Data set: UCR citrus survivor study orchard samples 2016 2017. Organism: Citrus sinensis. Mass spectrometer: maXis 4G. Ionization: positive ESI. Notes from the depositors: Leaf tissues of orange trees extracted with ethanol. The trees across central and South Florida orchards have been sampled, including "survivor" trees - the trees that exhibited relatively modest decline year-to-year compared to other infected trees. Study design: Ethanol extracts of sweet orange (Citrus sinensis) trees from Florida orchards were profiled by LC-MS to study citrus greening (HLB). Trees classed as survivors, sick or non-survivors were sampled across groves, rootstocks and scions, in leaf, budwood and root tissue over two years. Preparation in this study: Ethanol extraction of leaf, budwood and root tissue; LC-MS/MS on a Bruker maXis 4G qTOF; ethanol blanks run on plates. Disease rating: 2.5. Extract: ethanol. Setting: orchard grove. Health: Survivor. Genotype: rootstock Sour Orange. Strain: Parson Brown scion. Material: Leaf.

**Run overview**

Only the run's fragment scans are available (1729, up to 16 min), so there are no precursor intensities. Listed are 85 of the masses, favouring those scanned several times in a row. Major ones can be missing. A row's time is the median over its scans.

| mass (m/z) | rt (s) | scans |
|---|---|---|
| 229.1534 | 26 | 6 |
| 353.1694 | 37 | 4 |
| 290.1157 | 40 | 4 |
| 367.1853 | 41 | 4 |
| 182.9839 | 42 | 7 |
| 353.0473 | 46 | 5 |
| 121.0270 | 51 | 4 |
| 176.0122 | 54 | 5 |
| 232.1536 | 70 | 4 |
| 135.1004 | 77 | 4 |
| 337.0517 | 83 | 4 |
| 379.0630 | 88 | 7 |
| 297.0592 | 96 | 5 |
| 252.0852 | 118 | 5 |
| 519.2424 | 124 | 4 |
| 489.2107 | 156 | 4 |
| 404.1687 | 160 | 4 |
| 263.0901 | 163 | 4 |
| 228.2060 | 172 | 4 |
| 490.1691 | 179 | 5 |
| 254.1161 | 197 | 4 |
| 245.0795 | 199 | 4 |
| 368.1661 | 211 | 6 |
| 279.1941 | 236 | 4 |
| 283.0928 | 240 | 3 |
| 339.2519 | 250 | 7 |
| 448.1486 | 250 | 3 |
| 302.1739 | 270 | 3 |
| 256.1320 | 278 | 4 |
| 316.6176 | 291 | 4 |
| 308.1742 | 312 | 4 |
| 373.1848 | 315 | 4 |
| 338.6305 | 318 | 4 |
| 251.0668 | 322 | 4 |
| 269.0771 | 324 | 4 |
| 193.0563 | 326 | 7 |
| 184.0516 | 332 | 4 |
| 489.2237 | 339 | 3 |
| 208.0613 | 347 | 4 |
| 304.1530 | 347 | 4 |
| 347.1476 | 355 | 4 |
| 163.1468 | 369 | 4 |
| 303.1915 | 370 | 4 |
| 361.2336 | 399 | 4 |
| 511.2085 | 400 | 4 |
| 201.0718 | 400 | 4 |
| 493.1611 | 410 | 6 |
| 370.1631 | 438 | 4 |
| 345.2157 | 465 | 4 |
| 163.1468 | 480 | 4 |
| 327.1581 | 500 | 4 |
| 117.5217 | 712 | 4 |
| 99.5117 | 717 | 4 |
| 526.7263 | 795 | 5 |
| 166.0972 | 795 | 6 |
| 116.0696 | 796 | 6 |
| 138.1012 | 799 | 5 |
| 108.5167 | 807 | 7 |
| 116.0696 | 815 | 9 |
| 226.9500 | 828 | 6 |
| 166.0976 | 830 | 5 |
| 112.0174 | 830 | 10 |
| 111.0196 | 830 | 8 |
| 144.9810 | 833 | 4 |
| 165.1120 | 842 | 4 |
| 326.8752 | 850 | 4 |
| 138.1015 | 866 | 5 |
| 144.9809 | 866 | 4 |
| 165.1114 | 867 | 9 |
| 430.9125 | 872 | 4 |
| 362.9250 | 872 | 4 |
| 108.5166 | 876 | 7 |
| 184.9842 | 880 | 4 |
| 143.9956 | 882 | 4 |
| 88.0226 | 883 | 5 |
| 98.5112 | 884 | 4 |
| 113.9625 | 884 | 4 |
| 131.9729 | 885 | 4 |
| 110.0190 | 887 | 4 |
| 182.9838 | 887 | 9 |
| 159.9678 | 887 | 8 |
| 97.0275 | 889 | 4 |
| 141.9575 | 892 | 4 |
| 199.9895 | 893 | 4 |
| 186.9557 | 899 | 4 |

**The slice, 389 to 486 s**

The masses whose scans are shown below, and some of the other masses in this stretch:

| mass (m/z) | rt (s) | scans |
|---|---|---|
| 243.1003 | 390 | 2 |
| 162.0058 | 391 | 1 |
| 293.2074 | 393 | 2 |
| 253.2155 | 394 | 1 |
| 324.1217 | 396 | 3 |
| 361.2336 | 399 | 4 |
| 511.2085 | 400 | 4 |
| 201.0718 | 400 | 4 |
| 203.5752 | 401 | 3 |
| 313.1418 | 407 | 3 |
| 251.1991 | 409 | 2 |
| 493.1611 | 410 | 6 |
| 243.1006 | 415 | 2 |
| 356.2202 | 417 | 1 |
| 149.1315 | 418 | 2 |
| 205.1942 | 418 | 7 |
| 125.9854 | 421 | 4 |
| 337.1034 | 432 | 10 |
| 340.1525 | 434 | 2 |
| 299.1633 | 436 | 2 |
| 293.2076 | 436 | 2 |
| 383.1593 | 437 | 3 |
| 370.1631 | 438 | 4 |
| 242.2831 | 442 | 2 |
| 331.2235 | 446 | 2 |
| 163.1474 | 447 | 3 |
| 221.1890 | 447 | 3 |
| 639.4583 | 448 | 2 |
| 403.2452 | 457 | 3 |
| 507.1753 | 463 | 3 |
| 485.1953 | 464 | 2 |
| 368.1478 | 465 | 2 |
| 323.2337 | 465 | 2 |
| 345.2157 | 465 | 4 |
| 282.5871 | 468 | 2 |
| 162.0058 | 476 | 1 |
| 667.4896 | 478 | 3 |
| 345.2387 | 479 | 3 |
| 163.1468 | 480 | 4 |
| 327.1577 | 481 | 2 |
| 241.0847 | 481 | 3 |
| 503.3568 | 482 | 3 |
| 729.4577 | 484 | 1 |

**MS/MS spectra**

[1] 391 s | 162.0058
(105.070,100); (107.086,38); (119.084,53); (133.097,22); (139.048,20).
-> Unknown.

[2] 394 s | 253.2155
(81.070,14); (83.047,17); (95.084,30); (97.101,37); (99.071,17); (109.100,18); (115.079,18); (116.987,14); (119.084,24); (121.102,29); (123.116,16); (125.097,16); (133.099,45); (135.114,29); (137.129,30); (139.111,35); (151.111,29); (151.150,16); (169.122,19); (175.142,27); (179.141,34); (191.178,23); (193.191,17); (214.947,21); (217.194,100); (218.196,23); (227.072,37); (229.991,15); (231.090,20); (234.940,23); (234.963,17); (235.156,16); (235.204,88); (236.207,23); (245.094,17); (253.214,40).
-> Ion formula C16H29O2+; adduct and structure open. Confidence 0.98.
Fragment ions:
  81.070 C6H9+
  83.047 C5H7O+
  95.084 C7H11+
  97.101 C7H13+
  109.100 C8H13+
  119.084 C9H11+
  123.116 C9H15+
  133.099 C10H13+
  139.111 C9H15O+
  151.111 C10H15O+
  169.122 C10H17O2+ loss of C6H12
  179.141 C12H19O+ loss of C4H10O
  191.178 C14H23+ loss of C2H6O2
  217.194 C16H25+ loss of 2 H2O
  235.204 C16H27O+ loss of H2O
  253.214 C16H29O2+ precursor

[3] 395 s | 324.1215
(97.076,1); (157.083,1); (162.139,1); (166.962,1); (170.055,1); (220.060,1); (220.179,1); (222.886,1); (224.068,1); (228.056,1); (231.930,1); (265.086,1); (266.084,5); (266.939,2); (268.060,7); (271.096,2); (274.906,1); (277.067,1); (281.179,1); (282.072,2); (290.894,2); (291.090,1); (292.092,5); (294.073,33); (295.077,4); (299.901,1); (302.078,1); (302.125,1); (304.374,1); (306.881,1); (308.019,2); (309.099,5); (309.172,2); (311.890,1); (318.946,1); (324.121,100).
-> Ion formula C19H18NO4+; adduct and structure open. Confidence 1.00. Class: Quinolines and derivatives.
Fragment ions:
  220.060 C11H10NO4+
  268.060 C15H10NO4+ loss of C4H8
  282.072 C16H12NO4+ loss of C3H6
  292.092 C18H14NO3+ loss of CH4O
  294.073 C17H12NO4+ loss of C2H6
  324.121 C19H18NO4+ precursor

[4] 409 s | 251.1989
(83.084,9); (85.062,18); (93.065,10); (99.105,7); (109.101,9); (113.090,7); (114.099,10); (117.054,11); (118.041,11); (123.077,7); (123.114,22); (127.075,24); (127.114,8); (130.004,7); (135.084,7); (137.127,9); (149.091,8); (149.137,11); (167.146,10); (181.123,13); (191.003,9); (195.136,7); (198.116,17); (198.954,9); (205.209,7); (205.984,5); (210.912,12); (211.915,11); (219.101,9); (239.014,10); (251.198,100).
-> Tentative composition C16H27O2+. A better scan would help confirm this.

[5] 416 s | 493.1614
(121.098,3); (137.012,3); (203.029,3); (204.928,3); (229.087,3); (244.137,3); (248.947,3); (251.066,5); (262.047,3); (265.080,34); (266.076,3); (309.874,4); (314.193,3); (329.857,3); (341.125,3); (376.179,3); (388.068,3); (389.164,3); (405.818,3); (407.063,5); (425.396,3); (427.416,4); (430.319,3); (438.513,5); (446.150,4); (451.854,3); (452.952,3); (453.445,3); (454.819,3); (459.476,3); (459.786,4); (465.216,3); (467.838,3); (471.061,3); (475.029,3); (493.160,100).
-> Ion C29H26NaO6+, likely [M+Na]+ of C29H26O6; structure open. A better scan would help confirm this. Confidence 0.77.
Fragment ions:
  203.029 C9H8NaO4+
  265.080 C15H14NaO3+
  493.160 C29H26NaO6+ precursor

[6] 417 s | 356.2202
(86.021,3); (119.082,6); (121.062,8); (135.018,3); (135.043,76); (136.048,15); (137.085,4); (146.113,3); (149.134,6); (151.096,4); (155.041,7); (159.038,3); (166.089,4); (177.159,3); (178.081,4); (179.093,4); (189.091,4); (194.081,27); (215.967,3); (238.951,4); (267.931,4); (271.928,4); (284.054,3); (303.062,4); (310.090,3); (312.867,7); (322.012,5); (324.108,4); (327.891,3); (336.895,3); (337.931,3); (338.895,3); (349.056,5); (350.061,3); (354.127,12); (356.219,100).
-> Tentative composition C22H30NO3+. A better scan would help confirm this. Confidence 0.75.
Fragment ions:
  135.043 C8H7O2+
  189.091 C12H13O2+
  194.081 C10H12NO3+
  356.219 C22H30NO3+ precursor

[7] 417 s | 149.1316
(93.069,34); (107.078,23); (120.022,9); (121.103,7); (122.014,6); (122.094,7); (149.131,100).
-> Ion formula C11H17+; adduct and structure open. A better scan would help confirm this.

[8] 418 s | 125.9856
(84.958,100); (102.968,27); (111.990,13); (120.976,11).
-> Likely calcium adduct ion: CaC3H4NO2+. Confidence 0.89.

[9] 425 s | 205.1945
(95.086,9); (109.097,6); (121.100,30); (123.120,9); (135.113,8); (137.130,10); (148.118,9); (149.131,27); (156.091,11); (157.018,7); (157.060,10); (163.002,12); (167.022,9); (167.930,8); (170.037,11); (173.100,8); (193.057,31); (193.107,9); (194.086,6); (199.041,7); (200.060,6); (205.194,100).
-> Ion formula C15H25+; adduct and structure open.

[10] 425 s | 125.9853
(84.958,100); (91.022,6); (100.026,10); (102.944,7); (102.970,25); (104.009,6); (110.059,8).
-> Likely calcium adduct ion: CaC3H4NO2+. A better scan would help confirm this. Confidence 0.87.

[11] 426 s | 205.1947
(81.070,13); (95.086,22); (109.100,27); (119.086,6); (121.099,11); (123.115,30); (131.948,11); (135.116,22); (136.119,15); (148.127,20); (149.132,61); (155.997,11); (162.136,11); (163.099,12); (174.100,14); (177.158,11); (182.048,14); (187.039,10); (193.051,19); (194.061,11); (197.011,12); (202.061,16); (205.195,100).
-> Ion formula C15H25+; adduct and structure open.

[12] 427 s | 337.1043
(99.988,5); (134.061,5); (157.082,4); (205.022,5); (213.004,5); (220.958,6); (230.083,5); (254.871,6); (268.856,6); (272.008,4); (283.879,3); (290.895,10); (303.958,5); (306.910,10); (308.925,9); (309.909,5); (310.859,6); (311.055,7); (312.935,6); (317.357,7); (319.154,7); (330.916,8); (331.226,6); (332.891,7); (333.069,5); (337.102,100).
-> Tentative composition C18H18NaO5+. Another ion of the same compound would help confirm this.

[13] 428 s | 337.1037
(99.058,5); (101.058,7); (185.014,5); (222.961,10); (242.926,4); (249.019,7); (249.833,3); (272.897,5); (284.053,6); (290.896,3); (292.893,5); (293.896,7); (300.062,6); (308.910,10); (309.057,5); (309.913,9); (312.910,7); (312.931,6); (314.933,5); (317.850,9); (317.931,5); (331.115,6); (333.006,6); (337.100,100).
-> Tentative composition C18H18NaO5+. Another ion of the same compound would help confirm this.

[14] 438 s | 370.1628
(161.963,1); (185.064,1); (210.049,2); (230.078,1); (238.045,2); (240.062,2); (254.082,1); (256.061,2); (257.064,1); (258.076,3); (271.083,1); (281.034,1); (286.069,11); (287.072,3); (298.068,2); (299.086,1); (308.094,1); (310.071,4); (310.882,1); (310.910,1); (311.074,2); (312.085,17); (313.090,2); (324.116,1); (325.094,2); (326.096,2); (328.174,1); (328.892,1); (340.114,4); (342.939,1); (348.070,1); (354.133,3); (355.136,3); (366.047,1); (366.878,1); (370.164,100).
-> Ion C21H24NO5+, likely [M+H]+ of C21H23NO5; structure open. Confidence 0.94. Class: Quinolines and derivatives.
Fragment ions:
  230.078 C13H12NO3+
  240.062 C14H10NO3+
  258.076 C14H12NO4+
  286.069 C15H12NO5+ loss of C6H12
  298.068 C16H12NO5+ loss of C5H12
  312.085 C17H14NO5+ loss of C4H10
  340.114 C19H18NO5+ loss of C2H6
  354.133 C20H20NO5+ loss of CH4
  370.164 C21H24NO5+ precursor

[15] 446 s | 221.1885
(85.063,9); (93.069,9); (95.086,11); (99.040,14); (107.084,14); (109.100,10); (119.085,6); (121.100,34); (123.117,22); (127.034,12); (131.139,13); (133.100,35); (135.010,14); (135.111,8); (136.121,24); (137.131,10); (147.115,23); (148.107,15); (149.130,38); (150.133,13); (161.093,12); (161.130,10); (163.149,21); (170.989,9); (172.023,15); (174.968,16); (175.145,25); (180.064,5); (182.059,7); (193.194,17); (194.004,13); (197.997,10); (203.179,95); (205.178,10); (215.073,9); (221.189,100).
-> Ion formula C15H25O+; adduct and structure open. Confidence 0.99. Class: Prenol lipids.
Fragment ions:
  85.063 C5H9O+
  93.069 C7H9+
  95.086 C7H11+
  107.084 C8H11+
  109.100 C8H13+
  119.085 C9H11+
  121.100 C9H13+
  133.100 C10H13+ loss of C5H12O
  137.131 C10H17+ loss of C5H8O
  147.115 C11H15+ loss of C4H10O
  149.130 C11H17+ loss of C4H8O
  161.130 C12H17+ loss of C3H8O
  175.145 C13H19+ loss of C2H6O
  193.194 C14H25+ loss of CO
  203.179 C15H23+ loss of H2O
  221.189 C15H25O+ precursor

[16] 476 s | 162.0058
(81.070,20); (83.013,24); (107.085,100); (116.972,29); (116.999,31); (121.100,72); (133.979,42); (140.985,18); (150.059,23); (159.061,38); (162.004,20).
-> Low-mass fragments fit 83.013 C4H3O2+.

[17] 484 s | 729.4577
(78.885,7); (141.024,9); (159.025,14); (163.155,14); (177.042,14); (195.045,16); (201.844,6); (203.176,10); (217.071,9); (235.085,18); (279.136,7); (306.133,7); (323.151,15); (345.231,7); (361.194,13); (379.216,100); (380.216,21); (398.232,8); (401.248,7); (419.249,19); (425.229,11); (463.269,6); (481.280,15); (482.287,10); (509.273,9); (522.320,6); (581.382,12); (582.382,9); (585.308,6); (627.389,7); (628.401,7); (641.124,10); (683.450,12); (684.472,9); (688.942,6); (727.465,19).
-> Losses from the precursor: CH2O2 to 683.450. Low-mass fragments fit 163.155 C6H19N4O+. Candidate ion formulas, none certain: C43H61N4O6+ 0.11.

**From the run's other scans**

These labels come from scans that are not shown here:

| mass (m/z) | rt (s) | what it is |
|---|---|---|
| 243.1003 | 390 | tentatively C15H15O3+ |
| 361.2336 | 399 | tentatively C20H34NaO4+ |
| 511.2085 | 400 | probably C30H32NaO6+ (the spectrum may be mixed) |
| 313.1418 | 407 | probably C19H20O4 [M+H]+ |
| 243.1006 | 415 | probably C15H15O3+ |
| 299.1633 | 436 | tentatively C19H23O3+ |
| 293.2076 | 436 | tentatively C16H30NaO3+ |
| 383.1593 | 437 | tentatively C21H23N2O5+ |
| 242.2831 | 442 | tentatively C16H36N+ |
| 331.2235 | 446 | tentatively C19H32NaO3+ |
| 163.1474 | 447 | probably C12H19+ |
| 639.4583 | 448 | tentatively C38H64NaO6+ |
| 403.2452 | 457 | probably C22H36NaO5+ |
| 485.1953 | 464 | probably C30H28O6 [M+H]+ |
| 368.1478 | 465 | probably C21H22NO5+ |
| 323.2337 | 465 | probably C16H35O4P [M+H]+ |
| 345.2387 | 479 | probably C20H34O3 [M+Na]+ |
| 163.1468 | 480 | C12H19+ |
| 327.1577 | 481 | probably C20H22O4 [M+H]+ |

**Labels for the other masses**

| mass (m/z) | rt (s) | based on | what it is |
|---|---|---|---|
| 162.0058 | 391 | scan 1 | unassigned |
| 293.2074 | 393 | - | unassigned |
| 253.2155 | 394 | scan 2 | C16H29O2+ |
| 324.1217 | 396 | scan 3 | C19H18NO4+ |
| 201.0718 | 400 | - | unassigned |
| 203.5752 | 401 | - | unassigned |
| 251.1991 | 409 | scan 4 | tentatively C16H27O2+ |
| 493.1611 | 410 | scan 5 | probably C29H26O6 [M+Na]+ |
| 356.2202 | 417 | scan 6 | tentatively C22H30NO3+ |
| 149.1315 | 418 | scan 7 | probably C11H17+ |
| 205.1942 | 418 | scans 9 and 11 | probably C15H25+ |
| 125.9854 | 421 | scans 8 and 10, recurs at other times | probably a calcium adduct ion (perhaps background, or a peak's tail) |
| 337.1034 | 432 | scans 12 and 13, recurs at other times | tentatively C18H18NaO5+ (perhaps background, or a peak's tail) |
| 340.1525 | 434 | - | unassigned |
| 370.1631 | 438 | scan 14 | probably C21H23NO5 [M+H]+ |
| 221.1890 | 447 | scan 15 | C15H25O+ |
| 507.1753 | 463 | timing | probably [M+Na]+ of the molecule that gives 485.1953 (C30H28O6) |
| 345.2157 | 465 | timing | probably [M+Na]+ of the molecule that gives 323.2337 (C16H35O4P) |
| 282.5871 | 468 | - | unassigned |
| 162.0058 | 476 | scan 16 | unassigned |
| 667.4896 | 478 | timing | probably [2M+Na]+ of the molecule that gives 345.2387 (C20H34O3) |
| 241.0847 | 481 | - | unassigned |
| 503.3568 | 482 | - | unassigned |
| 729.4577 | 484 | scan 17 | unassigned |

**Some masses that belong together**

- At 464 s, 2 masses probably come from one molecule, C30H28O6: 485.1953 [M+H]+ and 507.1753 [M+Na]+.
- At 465 s, 2 masses probably come from one molecule, C16H35O4P: 323.2337 [M+H]+ and 345.2157 [M+Na]+.
- At 479 s, 2 masses probably come from one molecule, C20H34O3: 345.2387 [M+Na]+ and 667.4896 [2M+Na]+.